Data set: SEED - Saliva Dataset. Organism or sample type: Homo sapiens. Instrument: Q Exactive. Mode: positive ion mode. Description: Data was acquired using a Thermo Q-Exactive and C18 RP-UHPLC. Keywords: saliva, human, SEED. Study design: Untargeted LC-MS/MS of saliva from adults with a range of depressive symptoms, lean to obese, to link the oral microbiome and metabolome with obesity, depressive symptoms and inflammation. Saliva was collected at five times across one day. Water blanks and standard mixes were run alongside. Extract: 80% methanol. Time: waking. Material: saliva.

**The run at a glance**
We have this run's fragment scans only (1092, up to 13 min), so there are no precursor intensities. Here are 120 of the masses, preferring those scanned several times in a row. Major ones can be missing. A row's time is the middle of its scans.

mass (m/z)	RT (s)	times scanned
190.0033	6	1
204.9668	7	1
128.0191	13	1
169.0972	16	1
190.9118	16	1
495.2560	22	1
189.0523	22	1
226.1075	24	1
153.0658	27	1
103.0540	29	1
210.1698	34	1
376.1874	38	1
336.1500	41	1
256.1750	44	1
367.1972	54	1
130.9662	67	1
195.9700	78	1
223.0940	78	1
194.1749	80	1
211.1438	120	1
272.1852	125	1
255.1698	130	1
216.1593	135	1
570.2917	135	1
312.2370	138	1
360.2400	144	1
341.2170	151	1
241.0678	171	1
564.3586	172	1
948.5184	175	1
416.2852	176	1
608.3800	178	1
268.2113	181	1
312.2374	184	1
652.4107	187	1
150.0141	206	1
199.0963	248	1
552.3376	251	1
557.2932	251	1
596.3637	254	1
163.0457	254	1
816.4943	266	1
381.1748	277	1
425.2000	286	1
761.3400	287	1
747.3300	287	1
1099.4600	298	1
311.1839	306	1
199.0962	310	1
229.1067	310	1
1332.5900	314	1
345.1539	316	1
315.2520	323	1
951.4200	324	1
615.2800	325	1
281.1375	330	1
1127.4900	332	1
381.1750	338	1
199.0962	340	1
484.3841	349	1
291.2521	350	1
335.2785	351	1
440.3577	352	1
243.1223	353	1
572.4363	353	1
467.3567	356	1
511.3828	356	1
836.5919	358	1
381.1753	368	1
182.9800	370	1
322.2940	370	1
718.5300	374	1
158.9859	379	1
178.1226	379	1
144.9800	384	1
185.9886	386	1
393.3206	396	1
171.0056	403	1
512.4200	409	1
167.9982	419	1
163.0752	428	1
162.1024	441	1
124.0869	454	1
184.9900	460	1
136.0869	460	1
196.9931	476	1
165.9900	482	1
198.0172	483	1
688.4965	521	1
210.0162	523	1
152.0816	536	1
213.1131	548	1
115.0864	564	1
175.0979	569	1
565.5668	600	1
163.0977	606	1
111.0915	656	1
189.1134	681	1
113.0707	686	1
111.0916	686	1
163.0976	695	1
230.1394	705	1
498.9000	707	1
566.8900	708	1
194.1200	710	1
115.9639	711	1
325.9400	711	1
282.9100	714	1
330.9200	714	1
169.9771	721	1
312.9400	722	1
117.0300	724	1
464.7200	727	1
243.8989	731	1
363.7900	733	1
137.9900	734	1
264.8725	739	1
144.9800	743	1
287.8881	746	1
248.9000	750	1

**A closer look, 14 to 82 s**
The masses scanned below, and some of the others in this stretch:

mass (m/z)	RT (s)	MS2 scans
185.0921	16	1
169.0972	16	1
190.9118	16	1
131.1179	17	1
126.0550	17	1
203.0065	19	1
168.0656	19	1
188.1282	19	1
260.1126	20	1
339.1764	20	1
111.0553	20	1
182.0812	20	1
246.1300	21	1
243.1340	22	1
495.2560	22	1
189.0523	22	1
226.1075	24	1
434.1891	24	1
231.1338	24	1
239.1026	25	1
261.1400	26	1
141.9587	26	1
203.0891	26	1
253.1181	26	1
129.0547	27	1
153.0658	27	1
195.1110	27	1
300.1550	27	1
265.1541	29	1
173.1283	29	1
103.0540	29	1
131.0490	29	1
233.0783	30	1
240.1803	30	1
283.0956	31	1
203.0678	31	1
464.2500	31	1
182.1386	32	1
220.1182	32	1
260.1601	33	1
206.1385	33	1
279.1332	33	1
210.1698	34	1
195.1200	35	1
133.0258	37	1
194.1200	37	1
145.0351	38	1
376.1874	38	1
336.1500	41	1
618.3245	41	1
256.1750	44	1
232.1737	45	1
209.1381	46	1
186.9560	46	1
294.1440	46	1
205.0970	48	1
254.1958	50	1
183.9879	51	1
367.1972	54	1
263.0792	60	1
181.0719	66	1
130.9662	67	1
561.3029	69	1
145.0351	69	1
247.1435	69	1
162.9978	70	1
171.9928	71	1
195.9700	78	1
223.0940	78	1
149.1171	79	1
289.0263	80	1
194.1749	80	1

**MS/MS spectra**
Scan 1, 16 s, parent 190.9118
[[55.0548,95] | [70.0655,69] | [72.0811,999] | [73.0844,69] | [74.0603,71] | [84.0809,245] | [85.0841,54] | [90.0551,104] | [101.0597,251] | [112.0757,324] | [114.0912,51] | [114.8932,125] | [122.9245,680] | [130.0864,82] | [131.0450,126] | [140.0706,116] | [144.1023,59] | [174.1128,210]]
Formula: undetermined. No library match.

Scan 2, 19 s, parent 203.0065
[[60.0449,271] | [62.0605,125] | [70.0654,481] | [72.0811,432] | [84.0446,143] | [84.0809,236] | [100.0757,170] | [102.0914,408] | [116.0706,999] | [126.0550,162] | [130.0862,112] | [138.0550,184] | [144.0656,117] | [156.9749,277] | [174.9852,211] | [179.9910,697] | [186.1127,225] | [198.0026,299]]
Formula: undetermined. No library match.

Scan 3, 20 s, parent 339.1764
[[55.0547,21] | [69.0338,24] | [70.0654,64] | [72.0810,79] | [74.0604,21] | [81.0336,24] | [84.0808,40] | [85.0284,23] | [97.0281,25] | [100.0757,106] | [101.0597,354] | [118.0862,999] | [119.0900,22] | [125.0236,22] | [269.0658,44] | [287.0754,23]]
Low-mass fragments fit 118.0862 C5H12NO2+, 101.0597 C5H9O2+, 100.0757 C5H10NO+, 72.0810 C4H10N+, 70.0654 C4H8N+. Formula candidates: C13H27N2O8+ 0.33. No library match.

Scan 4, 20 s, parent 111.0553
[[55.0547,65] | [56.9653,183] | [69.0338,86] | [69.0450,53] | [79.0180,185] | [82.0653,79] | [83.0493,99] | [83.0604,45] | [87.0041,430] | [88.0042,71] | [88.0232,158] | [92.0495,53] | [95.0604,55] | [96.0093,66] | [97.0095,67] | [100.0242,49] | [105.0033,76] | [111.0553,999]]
Likely formula C5H6N2O ([M+H]+, ion C5H7N2O+).

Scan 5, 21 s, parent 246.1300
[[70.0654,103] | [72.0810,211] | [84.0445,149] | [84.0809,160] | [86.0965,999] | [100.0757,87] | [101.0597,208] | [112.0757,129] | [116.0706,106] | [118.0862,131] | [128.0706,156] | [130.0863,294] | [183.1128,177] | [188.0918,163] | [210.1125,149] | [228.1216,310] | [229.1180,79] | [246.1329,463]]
Low-mass fragments fit 118.0862 C5H12NO2+, 86.0965 C5H12N+, 84.0809 C5H10N+, 72.0810 C4H10N+, 70.0654 C4H8N+. Formula: undetermined. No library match.

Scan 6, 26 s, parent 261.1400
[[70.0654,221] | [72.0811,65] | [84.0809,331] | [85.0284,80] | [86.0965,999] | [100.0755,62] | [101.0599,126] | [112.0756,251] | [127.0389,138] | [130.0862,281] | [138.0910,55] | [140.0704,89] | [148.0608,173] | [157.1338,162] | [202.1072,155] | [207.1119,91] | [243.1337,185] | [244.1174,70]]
Low-mass fragments fit 157.1338 C8H17N2O+, 86.0965 C5H12N+, 84.0809 C5H10N+, 72.0811 C4H10N+, 70.0654 C4H8N+. Formula: undetermined. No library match.

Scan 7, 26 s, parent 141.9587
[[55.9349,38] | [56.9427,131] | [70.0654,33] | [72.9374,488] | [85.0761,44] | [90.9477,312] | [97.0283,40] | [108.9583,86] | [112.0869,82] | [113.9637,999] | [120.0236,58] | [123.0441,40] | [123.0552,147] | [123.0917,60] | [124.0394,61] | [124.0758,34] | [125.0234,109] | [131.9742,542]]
Likely inorganic or metal-containing ion.

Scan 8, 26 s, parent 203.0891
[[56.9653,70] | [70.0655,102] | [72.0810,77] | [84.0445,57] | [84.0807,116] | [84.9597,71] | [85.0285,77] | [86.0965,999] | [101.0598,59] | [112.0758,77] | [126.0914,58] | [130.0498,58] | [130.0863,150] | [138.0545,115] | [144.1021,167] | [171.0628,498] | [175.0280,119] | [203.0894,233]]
Mass differences fit CH4O to 171.0628. Low-mass fragments fit 130.0863 C6H12NO2+, 130.0498 C5H8NO3+, 126.0914 C7H12NO+, 112.0758 C6H10NO+, 84.0807 C5H10N+, 84.0445 C4H6NO+, 72.0810 C4H10N+, 70.0655 C4H8N+. Formula: undetermined. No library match.

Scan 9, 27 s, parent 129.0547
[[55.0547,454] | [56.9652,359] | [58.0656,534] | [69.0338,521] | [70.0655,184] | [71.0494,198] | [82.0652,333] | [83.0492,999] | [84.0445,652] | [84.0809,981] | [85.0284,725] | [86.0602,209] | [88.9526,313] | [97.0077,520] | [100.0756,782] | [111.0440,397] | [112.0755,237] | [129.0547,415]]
Mass differences fit H2O to 111.0440, CH2O2 to 83.0492, C2H4O2 to 69.0338, C2H2O3 to 55.0547. Low-mass fragments fit 111.0440 C6H7O2+, 85.0284 C4H5O2+, 84.0445 C4H6NO+, 83.0492 C5H7O+, 71.0494 C4H7O+, 69.0338 C4H5O+, 55.0547 C4H7+. Formula: undetermined. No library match.

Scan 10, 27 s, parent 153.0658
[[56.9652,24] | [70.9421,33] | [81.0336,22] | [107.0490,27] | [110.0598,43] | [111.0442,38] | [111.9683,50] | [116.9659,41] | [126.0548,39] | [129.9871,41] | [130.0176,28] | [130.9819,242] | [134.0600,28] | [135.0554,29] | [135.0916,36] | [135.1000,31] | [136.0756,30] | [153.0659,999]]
Likely formula C7H8N2O2 ([M+H]+, ion C7H9N2O2+).

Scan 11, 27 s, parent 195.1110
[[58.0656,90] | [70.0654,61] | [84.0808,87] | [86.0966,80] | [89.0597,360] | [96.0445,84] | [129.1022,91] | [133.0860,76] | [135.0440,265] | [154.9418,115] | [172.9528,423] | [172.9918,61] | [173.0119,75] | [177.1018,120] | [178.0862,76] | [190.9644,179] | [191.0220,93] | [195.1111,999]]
Low-mass fragments fit 133.0860 C6H13O3+, 129.1022 C6H13N2O+, 96.0445 C5H6NO+, 89.0597 C4H9O2+, 86.0966 C5H12N+, 84.0808 C5H10N+, 70.0654 C4H8N+, 58.0656 C3H8N+. Formula: undetermined. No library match.

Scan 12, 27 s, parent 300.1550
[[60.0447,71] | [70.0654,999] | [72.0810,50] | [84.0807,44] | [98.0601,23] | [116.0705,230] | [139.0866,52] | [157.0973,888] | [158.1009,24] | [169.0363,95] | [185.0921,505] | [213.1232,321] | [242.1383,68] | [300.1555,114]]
[M+H]+ of C13H21N3O5; probably Ser-Pro-Pro, NC(CO)C(=O)N1CCCC1C(=O)N1CCCC1C(=O)O or a near isomer.
Peak assignments:
m/z 300.1555 C13H22N3O5+ precursor
m/z 242.1383 C12H20NO4+ (CH2N2O lost)
m/z 213.1232 C10H17N2O3+ (C3H5NO2 lost)
m/z 185.0921 C8H13N2O3+
m/z 157.0973 C7H13N2O2+
m/z 139.0866 C7H11N2O+
m/z 116.0705 C5H10NO2+
m/z 84.0807 C5H10N+
m/z 72.0810 C4H10N+
m/z 70.0654 C4H8N+
m/z 60.0447 C2H6NO+

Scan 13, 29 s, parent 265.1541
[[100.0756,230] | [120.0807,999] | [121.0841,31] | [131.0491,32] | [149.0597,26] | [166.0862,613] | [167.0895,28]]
Tentatively 2-(5-aminopentanoylamino)-3-phenylpropanoic acid, NCCCCC(=O)NC(Cc1ccccc1)C(=O)O or a related isomer (C14H20N2O3, [M+H]+).
Peak assignments:
m/z 166.0862 C9H12NO2+ (C5H9NO lost)
m/z 120.0807 C8H10N+
m/z 100.0756 C5H10NO+
Chance of each structure for C14H20N2O3 [M+H]+:
2-(5-aminopentanoylamino)-3-phenylpropanoic acid, NCCCCC(=O)NC(Cc1ccccc1)C(=O)O (24%)
2-(4-aminopentanoylamino)-3-phenylpropanoic acid, CC(N)CCC(=O)NC(Cc1ccccc1)C(=O)O (11%)
2-[(4-amino-2-methylbutanoyl)amino]-3-phenylpropanoic acid, CC(CCN)C(=O)NC(Cc1ccccc1)C(=O)O (4%)
not listed (61%)

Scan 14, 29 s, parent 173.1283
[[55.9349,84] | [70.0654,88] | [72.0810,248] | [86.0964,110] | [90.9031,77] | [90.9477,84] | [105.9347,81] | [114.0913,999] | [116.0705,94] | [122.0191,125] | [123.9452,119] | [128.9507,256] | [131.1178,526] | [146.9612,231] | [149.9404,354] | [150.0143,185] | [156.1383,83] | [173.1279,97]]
N-(4-acetamidobutyl)acetamide, C8H16N2O2, [M+H]+, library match (level 2). SMILES CC(=O)NCCCCNC(C)=O.
Peak assignments:
m/z 173.1279 C8H17N2O2+ precursor
m/z 131.1178 C6H15N2O+ (C2H2O lost)
m/z 116.0705 C5H10NO2+ (C3H7N lost)
m/z 114.0913 C6H12NO+ (*CCCCNC(C)=O)
m/z 86.0964 C5H12N+ (C3H5NO2 lost)
m/z 72.0810 C4H10N+
m/z 70.0654 C4H8N+

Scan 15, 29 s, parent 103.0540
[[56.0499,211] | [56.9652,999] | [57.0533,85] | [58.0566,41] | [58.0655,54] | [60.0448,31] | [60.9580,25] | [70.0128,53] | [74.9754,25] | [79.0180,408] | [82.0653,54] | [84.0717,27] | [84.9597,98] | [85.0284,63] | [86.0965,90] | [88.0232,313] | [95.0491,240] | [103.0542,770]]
Composition C8H7+; not identified further. A better scan would help confirm this.

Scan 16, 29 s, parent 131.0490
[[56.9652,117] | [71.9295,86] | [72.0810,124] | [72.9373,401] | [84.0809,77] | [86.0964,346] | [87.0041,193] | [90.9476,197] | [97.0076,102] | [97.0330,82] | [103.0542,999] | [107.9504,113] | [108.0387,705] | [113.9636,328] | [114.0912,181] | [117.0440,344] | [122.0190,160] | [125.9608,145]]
Mass differences fit CO to 103.0542. Low-mass fragments fit 103.0542 C8H7+, 84.0809 C5H10N+. Formula: undetermined. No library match.

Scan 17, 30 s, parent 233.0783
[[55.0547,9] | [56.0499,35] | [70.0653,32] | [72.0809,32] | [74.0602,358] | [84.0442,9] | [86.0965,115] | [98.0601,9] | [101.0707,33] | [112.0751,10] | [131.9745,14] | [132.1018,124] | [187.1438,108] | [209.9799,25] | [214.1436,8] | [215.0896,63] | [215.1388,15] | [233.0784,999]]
Low-mass fragments fit 101.0707 C4H9N2O+, 86.0965 C5H12N+, 74.0602 C3H8NO+, 72.0809 C4H10N+, 70.0653 C4H8N+, 56.0499 C3H6N+. Formula: undetermined. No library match.

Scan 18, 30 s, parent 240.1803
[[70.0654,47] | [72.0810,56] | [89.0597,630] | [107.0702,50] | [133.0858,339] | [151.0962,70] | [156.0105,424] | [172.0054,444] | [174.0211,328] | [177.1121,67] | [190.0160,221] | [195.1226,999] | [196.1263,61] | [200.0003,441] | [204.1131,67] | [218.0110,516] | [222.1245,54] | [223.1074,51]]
Composition C10H26NO5+; not identified further. A better scan would help confirm this. Some main peaks are unassigned, so the spectrum may be mixed.

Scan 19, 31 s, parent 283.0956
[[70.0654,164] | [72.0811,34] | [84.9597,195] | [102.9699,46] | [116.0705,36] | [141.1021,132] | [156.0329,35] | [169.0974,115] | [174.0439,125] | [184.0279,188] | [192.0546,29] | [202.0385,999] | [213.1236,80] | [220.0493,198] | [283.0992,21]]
Probably not a sample metabolite as such: calcium adduct ion, CaC11H19N2O4+.

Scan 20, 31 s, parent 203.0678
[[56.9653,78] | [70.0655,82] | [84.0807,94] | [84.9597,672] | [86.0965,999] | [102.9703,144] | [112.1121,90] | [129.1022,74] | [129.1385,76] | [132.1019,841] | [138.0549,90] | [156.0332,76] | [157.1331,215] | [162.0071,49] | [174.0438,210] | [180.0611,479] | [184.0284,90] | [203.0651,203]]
Low-mass fragments fit 138.0549 C7H8NO2+, 86.0965 C5H12N+, 84.0807 C5H10N+, 70.0655 C4H8N+. Formula: undetermined. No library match.

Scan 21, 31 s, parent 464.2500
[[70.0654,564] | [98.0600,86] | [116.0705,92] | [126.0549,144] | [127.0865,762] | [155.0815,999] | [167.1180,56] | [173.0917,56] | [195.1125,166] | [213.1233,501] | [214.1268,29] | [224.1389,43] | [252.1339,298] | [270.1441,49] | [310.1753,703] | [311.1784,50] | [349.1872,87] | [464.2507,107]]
[M+H]+ of C22H33N5O6; probably NCC(=O)N1CCCC1C(=O)N1CCCC1C(=O)N1CCCC1C(=O)N1CCCC1C(=O)O or a near isomer.
Peak assignments:
m/z 464.2507 C22H34N5O6+ precursor
m/z 349.1872 C17H25N4O4+
m/z 310.1753 C15H24N3O4+
m/z 270.1441 C12H20N3O4+
m/z 252.1339 C12H18N3O3+
m/z 224.1389 C11H18N3O2+
m/z 213.1233 C10H17N2O3+
m/z 195.1125 C10H15N2O2+
m/z 173.0917 C7H13N2O3+
m/z 167.1180 C9H15N2O+
m/z 155.0815 C7H11N2O2+
m/z 127.0865 C6H11N2O+
m/z 126.0549 C6H8NO2+
m/z 116.0705 C5H10NO2+
m/z 98.0600 C5H8NO+
m/z 70.0654 C4H8N+

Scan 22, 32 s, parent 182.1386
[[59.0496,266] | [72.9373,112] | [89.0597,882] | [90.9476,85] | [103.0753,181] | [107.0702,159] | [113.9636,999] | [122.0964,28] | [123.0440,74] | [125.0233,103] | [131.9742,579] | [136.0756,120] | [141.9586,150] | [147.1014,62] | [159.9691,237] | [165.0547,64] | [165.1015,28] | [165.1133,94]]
Likely formula C7H16O4 ([M+NH4]+, ion C7H20NO4+). Some main peaks are unassigned, so the spectrum may be mixed.

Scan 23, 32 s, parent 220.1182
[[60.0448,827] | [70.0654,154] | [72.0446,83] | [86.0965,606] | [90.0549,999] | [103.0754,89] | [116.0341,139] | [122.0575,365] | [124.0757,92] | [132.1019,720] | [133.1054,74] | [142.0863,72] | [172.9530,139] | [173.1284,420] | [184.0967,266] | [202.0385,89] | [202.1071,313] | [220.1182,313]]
[M+H]+ of C9H17NO5, probably pantothenic acid, CC(C)(CO)C(O)C(=O)NCCC(=O)O.
Peak assignments:
m/z 220.1182 C9H18NO5+ precursor
m/z 202.1071 C9H16NO4+ (H2O lost)
m/z 184.0967 C9H14NO3+ (2 H2O lost)
m/z 142.0863 C7H12NO2+ (C2H6O3 lost)
m/z 132.1019 C6H14NO2+ (C3H4O3 lost)
m/z 124.0757 C7H10NO+
m/z 116.0341 C4H6NO3+ (*C(=O)NCCC(=O)O)
m/z 103.0754 C5H11O2+ (*C(O)C(C)(C)CO)
m/z 90.0549 C3H8NO2+
m/z 86.0965 C5H12N+
m/z 72.0446 C3H6NO+
m/z 70.0654 C4H8N+
m/z 60.0448 C2H6NO+
Chance of each structure for C9H17NO5 [M+H]+:
pantothenic acid, CC(C)(CO)C(O)C(=O)NCCC(=O)O (82%)
not listed (18%)

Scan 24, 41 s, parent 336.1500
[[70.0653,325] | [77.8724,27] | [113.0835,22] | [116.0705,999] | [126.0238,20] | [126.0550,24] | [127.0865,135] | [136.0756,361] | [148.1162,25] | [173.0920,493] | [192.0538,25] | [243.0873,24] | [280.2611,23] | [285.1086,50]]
Low-mass fragments fit 173.0920 C7H13N2O3+, 136.0756 C8H10NO+, 127.0865 C6H11N2O+, 116.0705 C5H10NO2+, 70.0653 C4H8N+. Formula: undetermined. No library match.

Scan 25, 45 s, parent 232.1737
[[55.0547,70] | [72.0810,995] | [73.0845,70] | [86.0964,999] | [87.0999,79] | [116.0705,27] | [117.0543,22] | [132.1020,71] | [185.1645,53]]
Tentatively ValylIsoleucine, CCC(C)C(NC(=O)C(N)C(C)C)C(=O)O or a related isomer (C11H22N2O3, [M+H]+). Class: Carboxylic acids and derivatives. The selected precursor is its M+1 isotope peak.

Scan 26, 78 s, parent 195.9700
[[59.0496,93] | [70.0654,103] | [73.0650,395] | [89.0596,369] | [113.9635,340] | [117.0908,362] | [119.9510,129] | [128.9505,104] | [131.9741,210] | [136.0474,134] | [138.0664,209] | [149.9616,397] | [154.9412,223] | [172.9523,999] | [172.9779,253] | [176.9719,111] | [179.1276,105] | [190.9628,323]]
Formula: undetermined. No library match.

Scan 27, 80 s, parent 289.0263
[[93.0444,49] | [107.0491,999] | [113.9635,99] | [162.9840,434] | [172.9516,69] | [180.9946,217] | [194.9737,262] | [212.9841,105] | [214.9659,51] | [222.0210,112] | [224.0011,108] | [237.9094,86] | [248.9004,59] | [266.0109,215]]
Likely inorganic or metal-containing ion.

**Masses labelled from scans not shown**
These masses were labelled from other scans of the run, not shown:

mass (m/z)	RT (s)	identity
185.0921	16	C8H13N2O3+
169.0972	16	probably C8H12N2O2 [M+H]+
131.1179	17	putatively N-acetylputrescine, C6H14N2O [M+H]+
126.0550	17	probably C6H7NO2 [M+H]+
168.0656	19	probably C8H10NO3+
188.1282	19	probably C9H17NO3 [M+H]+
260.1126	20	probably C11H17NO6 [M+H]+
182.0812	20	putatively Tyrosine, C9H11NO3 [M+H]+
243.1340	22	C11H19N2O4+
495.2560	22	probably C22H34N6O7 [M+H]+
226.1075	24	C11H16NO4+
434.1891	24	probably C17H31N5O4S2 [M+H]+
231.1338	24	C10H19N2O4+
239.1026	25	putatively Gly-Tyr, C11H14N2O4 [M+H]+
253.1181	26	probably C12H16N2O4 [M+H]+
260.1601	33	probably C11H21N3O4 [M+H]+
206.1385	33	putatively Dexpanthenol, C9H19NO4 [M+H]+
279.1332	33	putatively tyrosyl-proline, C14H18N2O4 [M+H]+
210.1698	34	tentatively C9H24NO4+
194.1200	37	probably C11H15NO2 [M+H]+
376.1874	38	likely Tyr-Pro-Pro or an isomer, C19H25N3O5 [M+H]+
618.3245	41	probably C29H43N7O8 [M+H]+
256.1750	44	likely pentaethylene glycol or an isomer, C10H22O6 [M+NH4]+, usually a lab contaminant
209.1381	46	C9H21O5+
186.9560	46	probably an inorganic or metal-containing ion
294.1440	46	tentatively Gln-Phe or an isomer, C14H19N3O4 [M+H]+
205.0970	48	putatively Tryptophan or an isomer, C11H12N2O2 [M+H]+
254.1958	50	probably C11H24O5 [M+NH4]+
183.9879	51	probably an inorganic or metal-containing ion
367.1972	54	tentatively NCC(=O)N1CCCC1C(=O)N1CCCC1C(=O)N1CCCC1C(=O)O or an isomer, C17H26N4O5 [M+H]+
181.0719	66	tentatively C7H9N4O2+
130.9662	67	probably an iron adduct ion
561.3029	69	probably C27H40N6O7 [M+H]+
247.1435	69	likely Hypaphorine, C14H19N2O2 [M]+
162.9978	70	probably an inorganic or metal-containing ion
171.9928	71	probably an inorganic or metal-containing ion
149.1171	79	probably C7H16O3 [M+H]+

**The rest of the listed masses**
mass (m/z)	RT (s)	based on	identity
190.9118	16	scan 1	unknown
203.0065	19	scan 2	unknown
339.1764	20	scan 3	unknown
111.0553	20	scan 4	probably C5H6N2O [M+H]+
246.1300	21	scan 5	unknown
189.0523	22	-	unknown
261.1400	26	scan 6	unknown
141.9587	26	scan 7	probably an inorganic or metal-containing ion
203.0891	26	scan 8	unknown
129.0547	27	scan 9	unknown
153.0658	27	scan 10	probably C7H8N2O2 [M+H]+
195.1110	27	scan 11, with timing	probably [M+Na]+ of the molecule that gives 173.1283 (putatively N-(4-acetamidobutyl)acetamide)
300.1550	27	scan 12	likely Ser-Pro-Pro or an isomer, C13H21N3O5 [M+H]+
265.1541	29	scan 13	tentatively 2-(5-aminopentanoylamino)-3-phenylpropanoic acid or an isomer, C14H20N2O3 [M+H]+
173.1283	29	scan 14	putatively N-(4-acetamidobutyl)acetamide, C8H16N2O2 [M+H]+
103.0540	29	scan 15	probably C8H7+
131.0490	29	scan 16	unknown
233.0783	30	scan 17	unknown
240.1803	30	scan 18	probably C10H26NO5+ (the spectrum may be mixed)
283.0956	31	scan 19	probably a calcium adduct ion
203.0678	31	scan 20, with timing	probably [M+K]+ of the molecule that gives 182.1386 (C7H16O4)
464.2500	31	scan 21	likely NCC(=O)N1CCCC1C(=O)N1CCCC1C(=O)N1CCCC1C(=O)N1CCCC1C(=O)O or an isomer, C22H33N5O6 [M+H]+
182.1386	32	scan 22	probably C7H16O4 [M+NH4]+ (the spectrum may be mixed)
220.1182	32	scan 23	likely pantothenic acid, C9H17NO5 [M+H]+
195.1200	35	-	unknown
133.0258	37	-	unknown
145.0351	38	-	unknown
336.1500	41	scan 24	unknown
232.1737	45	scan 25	perhaps an isotope peak of C11H23N2O3+
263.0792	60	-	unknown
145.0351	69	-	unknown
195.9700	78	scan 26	unknown
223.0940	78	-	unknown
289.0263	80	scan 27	probably an inorganic or metal-containing ion
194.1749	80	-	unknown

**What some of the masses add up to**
- At 29 s, 2 masses probably come from one molecule, putatively N-(4-acetamidobutyl)acetamide (C8H16N2O2): 173.1283 [M+H]+ and 195.1110 [M+Na]+.
- At 32 s, 2 masses probably come from one molecule, C7H16O4: 182.1386 [M+NH4]+ and 203.0678 [M+K]+.